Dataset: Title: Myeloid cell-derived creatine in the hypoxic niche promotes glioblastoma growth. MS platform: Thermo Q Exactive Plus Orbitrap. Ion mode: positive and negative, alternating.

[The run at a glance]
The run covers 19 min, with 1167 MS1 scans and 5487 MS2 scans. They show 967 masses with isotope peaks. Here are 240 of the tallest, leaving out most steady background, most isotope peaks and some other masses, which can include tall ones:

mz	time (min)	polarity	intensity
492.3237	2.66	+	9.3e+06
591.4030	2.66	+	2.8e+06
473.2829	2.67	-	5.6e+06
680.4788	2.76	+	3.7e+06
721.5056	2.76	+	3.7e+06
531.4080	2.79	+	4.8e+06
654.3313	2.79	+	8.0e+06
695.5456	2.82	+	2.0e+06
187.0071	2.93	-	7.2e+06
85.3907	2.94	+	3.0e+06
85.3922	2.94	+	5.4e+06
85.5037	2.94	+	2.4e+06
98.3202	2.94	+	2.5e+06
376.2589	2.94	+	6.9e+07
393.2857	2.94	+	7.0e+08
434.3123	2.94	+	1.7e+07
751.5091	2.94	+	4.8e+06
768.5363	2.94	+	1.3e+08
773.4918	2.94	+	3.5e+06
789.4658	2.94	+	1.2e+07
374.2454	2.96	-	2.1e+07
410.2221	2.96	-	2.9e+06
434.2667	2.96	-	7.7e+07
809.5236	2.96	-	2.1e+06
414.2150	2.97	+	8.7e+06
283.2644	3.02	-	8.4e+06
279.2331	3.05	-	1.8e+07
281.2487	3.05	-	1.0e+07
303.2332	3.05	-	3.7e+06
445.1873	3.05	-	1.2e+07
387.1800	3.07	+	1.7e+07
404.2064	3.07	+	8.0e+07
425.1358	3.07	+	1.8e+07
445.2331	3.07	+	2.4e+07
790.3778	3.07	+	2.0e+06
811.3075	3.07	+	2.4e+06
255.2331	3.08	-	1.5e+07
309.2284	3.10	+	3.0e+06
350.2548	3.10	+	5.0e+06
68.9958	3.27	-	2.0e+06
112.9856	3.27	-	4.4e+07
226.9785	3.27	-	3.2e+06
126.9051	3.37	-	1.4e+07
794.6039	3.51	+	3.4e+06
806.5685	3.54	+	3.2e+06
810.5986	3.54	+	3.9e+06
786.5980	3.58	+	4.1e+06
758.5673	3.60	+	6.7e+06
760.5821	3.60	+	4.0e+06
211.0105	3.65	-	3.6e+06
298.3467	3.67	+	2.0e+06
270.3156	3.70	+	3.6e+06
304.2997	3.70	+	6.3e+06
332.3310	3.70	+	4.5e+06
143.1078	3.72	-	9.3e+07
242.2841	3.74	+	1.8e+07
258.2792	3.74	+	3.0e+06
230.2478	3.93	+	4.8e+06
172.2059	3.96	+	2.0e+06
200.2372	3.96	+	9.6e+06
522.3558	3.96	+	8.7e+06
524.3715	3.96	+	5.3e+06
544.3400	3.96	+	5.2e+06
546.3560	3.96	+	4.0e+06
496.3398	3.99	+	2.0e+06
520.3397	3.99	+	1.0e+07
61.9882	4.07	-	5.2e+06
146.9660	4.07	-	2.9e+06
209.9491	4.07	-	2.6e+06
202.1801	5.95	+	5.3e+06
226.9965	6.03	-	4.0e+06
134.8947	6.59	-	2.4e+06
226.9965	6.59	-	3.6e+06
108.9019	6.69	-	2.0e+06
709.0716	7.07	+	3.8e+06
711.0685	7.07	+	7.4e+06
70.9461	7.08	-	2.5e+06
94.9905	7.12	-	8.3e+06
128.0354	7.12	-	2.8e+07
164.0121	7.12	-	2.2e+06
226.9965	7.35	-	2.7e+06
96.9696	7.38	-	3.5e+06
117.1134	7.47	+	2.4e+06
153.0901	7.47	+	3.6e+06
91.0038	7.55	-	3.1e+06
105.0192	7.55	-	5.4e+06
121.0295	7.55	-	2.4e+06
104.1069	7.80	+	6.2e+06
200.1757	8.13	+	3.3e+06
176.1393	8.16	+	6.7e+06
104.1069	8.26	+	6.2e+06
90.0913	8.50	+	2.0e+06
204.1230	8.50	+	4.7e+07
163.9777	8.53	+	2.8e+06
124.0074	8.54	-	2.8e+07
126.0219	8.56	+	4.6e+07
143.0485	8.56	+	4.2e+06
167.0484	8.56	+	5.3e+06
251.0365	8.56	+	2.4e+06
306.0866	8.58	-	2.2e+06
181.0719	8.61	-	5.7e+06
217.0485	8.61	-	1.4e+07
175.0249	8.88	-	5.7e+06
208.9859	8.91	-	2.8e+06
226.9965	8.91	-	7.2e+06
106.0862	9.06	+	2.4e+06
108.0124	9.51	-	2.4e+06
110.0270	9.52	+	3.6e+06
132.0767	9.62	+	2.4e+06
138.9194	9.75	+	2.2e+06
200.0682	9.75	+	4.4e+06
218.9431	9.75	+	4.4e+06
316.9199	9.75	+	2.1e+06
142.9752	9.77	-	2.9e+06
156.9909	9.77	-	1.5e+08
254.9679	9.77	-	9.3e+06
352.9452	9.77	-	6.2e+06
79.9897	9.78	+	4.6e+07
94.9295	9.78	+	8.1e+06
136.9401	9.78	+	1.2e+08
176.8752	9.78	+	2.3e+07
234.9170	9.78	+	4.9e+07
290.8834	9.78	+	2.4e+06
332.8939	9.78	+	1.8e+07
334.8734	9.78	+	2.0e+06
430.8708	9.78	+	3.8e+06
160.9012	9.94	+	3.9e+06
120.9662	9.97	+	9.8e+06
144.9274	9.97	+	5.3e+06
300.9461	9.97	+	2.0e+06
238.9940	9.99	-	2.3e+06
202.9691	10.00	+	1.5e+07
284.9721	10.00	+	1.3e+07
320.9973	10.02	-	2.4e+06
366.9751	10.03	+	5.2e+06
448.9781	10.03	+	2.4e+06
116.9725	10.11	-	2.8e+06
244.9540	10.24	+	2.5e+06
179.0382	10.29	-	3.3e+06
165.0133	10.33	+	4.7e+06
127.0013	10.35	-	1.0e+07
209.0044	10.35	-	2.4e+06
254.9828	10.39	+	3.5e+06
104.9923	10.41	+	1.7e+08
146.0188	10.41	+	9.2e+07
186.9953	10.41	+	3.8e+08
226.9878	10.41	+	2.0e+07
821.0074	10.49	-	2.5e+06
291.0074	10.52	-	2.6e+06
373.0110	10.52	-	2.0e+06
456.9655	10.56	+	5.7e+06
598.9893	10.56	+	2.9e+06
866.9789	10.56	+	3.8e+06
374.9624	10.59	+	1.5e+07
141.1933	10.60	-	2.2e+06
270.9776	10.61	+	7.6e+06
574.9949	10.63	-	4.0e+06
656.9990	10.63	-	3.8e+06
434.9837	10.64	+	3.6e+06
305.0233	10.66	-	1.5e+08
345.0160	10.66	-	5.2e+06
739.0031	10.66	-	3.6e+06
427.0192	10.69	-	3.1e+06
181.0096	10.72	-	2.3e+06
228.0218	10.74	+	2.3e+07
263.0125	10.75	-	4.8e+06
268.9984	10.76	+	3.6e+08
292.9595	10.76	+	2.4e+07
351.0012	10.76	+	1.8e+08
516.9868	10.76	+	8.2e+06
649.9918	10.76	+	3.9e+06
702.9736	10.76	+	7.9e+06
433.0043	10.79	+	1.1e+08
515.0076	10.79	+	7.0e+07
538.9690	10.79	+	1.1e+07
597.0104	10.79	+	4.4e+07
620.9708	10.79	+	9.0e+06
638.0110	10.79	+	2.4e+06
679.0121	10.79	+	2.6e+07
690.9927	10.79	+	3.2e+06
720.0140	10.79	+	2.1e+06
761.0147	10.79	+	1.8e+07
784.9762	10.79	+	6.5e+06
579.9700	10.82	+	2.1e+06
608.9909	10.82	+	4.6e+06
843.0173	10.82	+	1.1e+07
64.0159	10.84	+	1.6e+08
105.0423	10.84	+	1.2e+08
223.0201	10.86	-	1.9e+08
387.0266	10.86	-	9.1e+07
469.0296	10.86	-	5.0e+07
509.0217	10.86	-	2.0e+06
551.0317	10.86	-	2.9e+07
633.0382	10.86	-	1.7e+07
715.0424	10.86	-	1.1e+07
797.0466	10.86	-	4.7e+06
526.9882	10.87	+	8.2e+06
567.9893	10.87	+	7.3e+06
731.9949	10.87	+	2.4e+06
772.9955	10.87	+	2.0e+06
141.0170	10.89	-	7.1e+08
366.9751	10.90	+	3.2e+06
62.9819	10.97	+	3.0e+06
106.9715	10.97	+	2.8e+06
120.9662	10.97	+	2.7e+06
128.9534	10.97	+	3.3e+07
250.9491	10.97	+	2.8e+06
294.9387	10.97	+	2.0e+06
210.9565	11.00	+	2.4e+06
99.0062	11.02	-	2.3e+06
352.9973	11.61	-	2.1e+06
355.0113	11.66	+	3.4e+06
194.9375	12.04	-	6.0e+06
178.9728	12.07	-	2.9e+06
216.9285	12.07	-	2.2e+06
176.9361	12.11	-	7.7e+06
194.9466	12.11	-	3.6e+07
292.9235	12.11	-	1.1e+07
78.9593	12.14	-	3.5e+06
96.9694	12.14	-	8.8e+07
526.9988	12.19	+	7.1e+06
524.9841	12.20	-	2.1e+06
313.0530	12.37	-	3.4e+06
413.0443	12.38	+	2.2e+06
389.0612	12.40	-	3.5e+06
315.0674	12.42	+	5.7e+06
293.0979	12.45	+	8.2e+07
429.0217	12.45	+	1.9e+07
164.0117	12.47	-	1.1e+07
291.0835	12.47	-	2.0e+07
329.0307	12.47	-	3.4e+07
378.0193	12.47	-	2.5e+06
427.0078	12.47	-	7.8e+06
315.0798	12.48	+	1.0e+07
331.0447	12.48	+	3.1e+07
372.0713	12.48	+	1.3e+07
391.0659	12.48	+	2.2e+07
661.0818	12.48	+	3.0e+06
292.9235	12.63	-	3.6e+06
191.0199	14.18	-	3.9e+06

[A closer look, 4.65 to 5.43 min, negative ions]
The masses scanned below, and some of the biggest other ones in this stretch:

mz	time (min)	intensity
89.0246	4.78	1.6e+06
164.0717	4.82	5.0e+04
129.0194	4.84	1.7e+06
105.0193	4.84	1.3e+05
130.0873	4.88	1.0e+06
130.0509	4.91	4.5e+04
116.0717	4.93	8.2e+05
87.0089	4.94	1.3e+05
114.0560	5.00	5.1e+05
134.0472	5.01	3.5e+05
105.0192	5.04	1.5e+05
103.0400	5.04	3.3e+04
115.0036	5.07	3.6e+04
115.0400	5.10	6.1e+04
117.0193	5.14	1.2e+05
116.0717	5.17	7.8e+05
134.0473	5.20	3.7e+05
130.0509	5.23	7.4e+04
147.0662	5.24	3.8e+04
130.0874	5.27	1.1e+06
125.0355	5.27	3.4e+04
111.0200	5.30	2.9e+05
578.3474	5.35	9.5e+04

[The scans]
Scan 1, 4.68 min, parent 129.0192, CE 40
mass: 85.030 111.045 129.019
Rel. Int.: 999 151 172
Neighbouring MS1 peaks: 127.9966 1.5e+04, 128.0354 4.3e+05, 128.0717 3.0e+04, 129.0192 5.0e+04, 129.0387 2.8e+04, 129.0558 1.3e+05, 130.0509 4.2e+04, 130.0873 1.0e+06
Likely formula C5H6O4 ([M-H]-, ion C5H5O4-). The spectrum may be mixed.
Peak formulas, by exact mass:
  129.019 C5H5O4- precursor
  85.030 C4H5O2- (loss of CO2)
Structure candidates for C5H6O4 [M-H]-, most likely first:
  Itaconic acid, C=C(CC(=O)O)C(=O)O (0.11)
  2-(4-oxooxetan-2-yl)acetic acid, O=C(O)CC1CC(=O)O1 (0.04)
  3-acetyloxirane-2-carboxylic acid, CC(=O)C1OC1C(=O)O (0.03)
  other (0.82)

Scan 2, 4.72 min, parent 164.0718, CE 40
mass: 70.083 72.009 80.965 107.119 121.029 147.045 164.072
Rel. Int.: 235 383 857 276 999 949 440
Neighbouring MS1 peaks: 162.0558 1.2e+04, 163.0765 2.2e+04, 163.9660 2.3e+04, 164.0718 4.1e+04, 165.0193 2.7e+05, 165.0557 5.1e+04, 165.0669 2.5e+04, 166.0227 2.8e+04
[M-H]- of C9H11NO2; probably Phenylalanine, NC(Cc1ccccc1)C(=O)O or a near isomer.
Peak formulas, by exact mass:
  164.072 C9H10NO2- precursor
  147.045 C9H7O2- (loss of NH3)
  121.029 C7H5O2- (loss of C2H5N)
  72.009 C2H2NO2- (loss of C7H8)
Structure candidates for C9H11NO2 [M-H]-, most likely first:
  Phenylalanine, NC(Cc1ccccc1)C(=O)O (0.46)
  other (0.54)

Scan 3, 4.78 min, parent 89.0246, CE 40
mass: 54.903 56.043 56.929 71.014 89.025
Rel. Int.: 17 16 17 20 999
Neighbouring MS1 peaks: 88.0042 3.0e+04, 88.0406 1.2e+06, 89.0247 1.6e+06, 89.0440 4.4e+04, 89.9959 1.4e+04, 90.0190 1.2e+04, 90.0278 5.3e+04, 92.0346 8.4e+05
Tentative composition C3H5O3-.

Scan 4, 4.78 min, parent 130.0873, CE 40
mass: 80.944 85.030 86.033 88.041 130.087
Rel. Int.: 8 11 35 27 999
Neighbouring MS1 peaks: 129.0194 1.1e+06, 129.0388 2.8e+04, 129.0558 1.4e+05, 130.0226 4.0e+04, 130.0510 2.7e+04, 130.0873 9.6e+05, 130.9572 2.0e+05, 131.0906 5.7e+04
Composition C6H12NO2-; not identified further.

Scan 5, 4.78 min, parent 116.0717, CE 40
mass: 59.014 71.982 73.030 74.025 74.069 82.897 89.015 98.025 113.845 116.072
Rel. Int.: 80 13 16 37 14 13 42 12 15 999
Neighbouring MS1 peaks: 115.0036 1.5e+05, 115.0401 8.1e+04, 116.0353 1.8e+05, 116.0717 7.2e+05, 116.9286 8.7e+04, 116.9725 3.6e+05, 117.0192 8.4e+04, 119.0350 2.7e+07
Composition C5H10NO2-; not identified further. A better scan would help confirm this.
Peak formulas, by exact mass:
  116.072 C5H10NO2- precursor
  74.025 C2H4NO2- (loss of C3H6)
  73.030 C3H5O2- (loss of C2H5N)
  59.014 C2H3O2- (loss of C3H7N)

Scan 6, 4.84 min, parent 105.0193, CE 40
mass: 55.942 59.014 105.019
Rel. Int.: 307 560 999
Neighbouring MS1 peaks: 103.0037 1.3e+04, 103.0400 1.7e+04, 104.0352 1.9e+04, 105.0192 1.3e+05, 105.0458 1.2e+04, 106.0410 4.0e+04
Composition C3H5O4-; not identified further. A better scan would help confirm this.
Peak formulas, by exact mass:
  105.019 C3H5O4- precursor
  59.014 C2H3O2- (loss of CH2O2)

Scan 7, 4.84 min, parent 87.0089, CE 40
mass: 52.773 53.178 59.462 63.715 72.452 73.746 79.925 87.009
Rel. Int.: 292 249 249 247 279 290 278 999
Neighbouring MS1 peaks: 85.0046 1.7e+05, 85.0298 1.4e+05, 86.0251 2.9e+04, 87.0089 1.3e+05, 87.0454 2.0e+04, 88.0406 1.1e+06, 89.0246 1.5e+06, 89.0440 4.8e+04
Tentative composition C3H3O3-. A better scan would help confirm this. Much of the strong signal is not assigned to this ion.

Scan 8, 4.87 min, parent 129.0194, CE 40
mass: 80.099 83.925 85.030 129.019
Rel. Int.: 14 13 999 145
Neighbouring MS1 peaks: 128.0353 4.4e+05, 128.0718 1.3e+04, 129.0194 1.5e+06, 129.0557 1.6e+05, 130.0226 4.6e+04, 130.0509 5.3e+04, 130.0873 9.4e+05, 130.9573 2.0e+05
Likely formula C5H6O4 ([M-H]-, ion C5H5O4-).
Peak formulas, by exact mass:
  129.019 C5H5O4- precursor
  85.030 C4H5O2- (loss of CO2)

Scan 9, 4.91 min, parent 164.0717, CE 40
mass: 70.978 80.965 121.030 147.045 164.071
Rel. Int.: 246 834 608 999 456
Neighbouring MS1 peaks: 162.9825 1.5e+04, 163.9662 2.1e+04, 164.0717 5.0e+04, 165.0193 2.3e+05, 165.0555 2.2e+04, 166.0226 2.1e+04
Likely formula C9H11NO2 ([M-H]-, ion C9H10NO2-).
Peak formulas, by exact mass:
  164.071 C9H10NO2- precursor
  147.045 C9H7O2- (loss of NH3)
  121.030 C7H5O2- (loss of C2H5N)

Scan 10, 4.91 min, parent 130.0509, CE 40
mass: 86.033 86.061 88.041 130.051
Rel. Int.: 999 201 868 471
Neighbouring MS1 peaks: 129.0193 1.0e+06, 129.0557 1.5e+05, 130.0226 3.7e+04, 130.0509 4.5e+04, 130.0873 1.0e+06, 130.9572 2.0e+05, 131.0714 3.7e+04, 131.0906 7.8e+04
Composition C5H8NO3-; not identified further. The spectrum may be mixed.
Peak formulas, by exact mass:
  130.051 C5H8NO3- precursor
  88.041 C3H6NO2- (loss of C2H2O)
  86.061 C4H8NO- (loss of CO2)

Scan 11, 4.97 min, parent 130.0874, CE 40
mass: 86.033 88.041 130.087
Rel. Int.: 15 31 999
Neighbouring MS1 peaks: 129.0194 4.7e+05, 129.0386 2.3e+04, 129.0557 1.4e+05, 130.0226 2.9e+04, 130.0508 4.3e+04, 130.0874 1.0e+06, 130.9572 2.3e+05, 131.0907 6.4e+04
Composition C6H12NO2-; not identified further.
Peak formulas, by exact mass:
  130.087 C6H12NO2- precursor
  88.041 C3H6NO2- (loss of C3H6)

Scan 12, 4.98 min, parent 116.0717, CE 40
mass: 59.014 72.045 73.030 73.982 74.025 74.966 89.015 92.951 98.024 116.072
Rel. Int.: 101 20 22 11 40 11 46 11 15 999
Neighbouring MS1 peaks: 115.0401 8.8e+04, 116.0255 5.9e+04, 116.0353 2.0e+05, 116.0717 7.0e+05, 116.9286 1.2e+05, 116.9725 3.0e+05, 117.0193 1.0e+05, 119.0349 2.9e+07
Composition C5H10NO2-; not identified further. Likely class: Carboxylic acids and derivatives.
Peak formulas, by exact mass:
  116.072 C5H10NO2- precursor
  74.025 C2H4NO2- (loss of C3H6)
  73.030 C3H5O2- (loss of C2H5N)
  72.045 C3H6NO- (loss of C2H4O)
  59.014 C2H3O2- (loss of C3H7N)

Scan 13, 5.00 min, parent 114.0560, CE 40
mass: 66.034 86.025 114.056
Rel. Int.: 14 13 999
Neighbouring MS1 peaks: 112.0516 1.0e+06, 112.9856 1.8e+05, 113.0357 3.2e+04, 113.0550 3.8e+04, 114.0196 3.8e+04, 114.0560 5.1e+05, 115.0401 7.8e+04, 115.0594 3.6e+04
[M-H]- of C5H9NO2: Proline, O=C(O)C1CCCN1, or an isomer much like it. Likely class: Carboxylic acids and derivatives.
Peak formulas, by exact mass:
  114.056 C5H8NO2- precursor
  86.025 C3H4NO2- (loss of C2H4)
  66.034 C4H4N- (loss of CH4O2)
Structure candidates for C5H9NO2 [M-H]-, most likely first:
  Proline, O=C(O)C1CCCN1 (0.48)
  other (0.52)

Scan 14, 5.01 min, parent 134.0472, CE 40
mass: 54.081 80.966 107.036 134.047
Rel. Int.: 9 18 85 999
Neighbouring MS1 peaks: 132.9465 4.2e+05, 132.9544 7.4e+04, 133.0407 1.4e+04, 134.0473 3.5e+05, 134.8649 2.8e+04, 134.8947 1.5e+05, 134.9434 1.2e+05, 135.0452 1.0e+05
Composition C5H4N5-; not identified further.
Peak formulas, by exact mass:
  134.047 C5H4N5- precursor
  107.036 C4H3N4- (loss of HCN)

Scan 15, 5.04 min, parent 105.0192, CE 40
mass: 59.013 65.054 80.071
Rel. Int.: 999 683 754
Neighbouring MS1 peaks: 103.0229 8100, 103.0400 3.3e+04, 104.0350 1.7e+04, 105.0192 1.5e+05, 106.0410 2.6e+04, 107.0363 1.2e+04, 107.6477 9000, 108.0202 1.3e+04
Tentative composition C3H5O4-.

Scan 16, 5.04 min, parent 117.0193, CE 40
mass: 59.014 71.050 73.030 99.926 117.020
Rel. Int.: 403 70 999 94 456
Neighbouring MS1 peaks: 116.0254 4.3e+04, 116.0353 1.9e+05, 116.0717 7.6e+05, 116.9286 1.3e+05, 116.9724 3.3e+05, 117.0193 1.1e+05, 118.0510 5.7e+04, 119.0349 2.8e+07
Composition C4H5O4-; not identified further.
Peak formulas, by exact mass:
  117.020 C4H5O4- precursor
  73.030 C3H5O2- (loss of CO2)
  59.014 C2H3O2- (loss of C2H2O2)

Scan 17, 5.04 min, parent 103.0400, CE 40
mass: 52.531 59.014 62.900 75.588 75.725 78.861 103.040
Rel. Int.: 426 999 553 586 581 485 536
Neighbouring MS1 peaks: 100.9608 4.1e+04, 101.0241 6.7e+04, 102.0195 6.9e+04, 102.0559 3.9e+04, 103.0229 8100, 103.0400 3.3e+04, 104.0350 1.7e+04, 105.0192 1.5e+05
Composition C4H7O3-; not identified further. A better scan would help confirm this. Much of the strong signal is not assigned to this ion.

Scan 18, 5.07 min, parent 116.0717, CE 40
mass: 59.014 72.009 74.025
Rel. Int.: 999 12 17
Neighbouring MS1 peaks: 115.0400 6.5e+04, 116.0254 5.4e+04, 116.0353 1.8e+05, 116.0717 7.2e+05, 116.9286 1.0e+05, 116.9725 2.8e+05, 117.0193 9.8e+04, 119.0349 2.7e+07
Composition C5H10NO2-; not identified further.
Peak formulas, by exact mass:
  59.014 C2H3O2- (loss of C3H7N)

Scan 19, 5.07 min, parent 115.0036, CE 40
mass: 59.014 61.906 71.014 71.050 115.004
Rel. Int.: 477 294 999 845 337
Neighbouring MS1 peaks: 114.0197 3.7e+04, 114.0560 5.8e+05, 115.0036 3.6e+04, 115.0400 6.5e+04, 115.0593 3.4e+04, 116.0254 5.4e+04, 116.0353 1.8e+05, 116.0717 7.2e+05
Composition C4H3O4-; not identified further.
Peak formulas, by exact mass:
  115.004 C4H3O4- precursor
  71.014 C3H3O2- (loss of CO2)
  59.014 C2H3O2- (loss of C2O2)

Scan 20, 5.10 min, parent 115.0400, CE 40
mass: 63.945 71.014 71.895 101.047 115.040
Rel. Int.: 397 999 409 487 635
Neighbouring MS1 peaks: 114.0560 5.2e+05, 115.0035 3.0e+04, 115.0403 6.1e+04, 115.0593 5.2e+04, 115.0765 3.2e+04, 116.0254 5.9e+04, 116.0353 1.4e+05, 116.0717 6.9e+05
Likely formula C5H8O3 ([M-H]-, ion C5H7O3-). The spectrum may be mixed.

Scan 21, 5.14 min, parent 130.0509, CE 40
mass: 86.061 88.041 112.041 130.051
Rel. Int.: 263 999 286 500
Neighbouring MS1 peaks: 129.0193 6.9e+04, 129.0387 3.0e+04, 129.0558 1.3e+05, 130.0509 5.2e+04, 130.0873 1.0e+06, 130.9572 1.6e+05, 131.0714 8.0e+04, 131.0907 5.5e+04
Composition C5H8NO3-; not identified further. Likely class: Carboxylic acids and derivatives.
Peak formulas, by exact mass:
  130.051 C5H8NO3- precursor
  112.041 C5H6NO2- (loss of H2O)
  88.041 C3H6NO2- (loss of C2H2O)
  86.061 C4H8NO- (loss of CO2)

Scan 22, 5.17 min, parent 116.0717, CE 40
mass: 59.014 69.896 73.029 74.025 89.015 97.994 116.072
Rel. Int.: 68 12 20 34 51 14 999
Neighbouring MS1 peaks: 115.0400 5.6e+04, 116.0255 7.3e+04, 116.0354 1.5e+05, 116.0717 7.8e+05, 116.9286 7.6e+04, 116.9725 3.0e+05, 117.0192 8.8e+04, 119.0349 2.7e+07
Composition C5H10NO2-; not identified further. Likely class: Carboxylic acids and derivatives.
Peak formulas, by exact mass:
  116.072 C5H10NO2- precursor
  74.025 C2H4NO2- (loss of C3H6)
  73.029 C3H5O2- (loss of C2H5N)
  59.014 C2H3O2- (loss of C3H7N)

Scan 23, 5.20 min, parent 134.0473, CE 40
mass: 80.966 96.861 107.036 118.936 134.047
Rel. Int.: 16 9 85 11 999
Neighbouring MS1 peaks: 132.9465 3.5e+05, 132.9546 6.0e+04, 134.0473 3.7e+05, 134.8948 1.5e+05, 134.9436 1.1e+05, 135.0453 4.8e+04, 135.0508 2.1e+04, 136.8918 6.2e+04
Composition C5H4N5-; not identified further.
Peak formulas, by exact mass:
  134.047 C5H4N5- precursor
  107.036 C4H3N4- (loss of HCN)

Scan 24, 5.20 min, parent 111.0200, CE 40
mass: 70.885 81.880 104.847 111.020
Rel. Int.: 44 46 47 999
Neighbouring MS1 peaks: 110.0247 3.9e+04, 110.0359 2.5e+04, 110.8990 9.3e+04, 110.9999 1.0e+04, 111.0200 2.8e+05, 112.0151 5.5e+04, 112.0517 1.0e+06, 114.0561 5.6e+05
Tentative composition C4H3N2O2-.

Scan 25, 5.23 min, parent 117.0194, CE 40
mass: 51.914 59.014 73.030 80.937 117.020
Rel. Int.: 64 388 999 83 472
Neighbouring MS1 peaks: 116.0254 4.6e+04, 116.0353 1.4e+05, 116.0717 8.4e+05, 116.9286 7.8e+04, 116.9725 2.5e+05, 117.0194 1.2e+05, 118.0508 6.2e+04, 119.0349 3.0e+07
Composition C4H5O4-; not identified further.
Peak formulas, by exact mass:
  117.020 C4H5O4- precursor
  73.030 C3H5O2- (loss of CO2)
  59.014 C2H3O2- (loss of C2H2O2)

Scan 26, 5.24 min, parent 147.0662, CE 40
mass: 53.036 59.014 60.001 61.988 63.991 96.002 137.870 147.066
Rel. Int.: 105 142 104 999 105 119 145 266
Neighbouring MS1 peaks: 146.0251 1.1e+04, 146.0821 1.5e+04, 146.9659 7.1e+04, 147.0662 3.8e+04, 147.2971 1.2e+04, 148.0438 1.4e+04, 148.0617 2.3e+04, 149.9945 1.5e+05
Composition C6H11O4-; not identified further. Much of the strong signal is not assigned to this ion. The spectrum may be mixed.

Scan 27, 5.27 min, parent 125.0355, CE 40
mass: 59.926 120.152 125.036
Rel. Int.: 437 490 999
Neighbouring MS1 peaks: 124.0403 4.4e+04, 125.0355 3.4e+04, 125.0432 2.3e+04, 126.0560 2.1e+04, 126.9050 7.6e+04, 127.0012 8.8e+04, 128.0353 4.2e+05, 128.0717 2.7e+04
Tentative composition C5H5N2O2-. A better scan would help confirm this.

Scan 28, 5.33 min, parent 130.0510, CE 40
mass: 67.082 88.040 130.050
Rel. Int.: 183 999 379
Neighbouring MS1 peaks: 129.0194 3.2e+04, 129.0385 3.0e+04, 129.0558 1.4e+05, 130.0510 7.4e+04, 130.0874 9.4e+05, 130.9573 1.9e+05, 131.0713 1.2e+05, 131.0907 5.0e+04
Composition C5H8NO3-; not identified further.
Peak formulas, by exact mass:
  130.050 C5H8NO3- precursor
  88.040 C3H6NO2- (loss of C2H2O)

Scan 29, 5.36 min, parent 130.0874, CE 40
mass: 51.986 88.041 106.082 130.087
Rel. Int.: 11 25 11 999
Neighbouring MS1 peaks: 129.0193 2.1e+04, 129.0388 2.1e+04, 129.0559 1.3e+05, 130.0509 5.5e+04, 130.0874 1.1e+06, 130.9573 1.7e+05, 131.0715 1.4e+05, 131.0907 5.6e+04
Composition C6H12NO2-; not identified further.
Peak formulas, by exact mass:
  130.087 C6H12NO2- precursor
  88.041 C3H6NO2- (loss of C3H6)

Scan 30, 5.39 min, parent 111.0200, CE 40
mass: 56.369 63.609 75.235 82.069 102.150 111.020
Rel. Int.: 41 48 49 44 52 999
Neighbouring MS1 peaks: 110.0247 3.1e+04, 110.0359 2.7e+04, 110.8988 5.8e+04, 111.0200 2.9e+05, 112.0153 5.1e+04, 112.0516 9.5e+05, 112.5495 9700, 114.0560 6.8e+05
Tentative composition C4H3N2O2-. A better scan would help confirm this.

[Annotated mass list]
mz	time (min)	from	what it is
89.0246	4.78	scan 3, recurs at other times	tentatively C3H5O3- (perhaps background, or a peak's tail)
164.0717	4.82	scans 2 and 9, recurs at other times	likely Phenylalanine or an isomer, C9H11NO2 [M-H]- (perhaps background, or a peak's tail)
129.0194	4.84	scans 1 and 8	probably C5H6O4 [M-H]- (the spectrum may be mixed)
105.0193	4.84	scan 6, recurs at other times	probably C3H5O4- (perhaps background, or a peak's tail)
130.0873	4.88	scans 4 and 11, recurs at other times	probably C6H12NO2- (perhaps background, or a peak's tail)
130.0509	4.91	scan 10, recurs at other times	C5H8NO3- (the spectrum may be mixed) (perhaps background, or a peak's tail)
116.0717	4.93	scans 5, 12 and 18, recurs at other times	probably C5H10NO2- (perhaps background, or a peak's tail)
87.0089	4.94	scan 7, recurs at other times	tentatively C3H3O3- (the spectrum may be mixed) (perhaps background, or a peak's tail)
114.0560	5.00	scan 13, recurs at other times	Proline or an isomer, C5H9NO2 [M-H]- (perhaps background, or a peak's tail)
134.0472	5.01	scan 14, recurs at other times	C5H4N5- (perhaps background, or a peak's tail)
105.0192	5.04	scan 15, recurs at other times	tentatively C3H5O4- (perhaps background, or a peak's tail)
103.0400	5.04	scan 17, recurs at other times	probably C4H7O3- (the spectrum may be mixed) (perhaps background, or a peak's tail)
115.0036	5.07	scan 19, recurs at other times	C4H3O4- (perhaps background, or a peak's tail)
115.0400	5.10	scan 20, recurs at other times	probably C5H8O3 [M-H]- (the spectrum may be mixed) (perhaps background, or a peak's tail)
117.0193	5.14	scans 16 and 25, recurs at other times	C4H5O4- (perhaps background, or a peak's tail)
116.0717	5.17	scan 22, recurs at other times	C5H10NO2- (perhaps background, or a peak's tail)
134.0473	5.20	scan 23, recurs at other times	C5H4N5- (perhaps background, or a peak's tail)
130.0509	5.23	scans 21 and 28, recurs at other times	C5H8NO3- (perhaps background, or a peak's tail)
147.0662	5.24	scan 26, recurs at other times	probably C6H11O4- (the spectrum may be mixed) (perhaps background, or a peak's tail)
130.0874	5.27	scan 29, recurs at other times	C6H12NO2- (perhaps background, or a peak's tail)
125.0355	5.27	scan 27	tentatively C5H5N2O2-
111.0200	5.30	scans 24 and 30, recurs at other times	tentatively C4H3N2O2- (perhaps background, or a peak's tail)
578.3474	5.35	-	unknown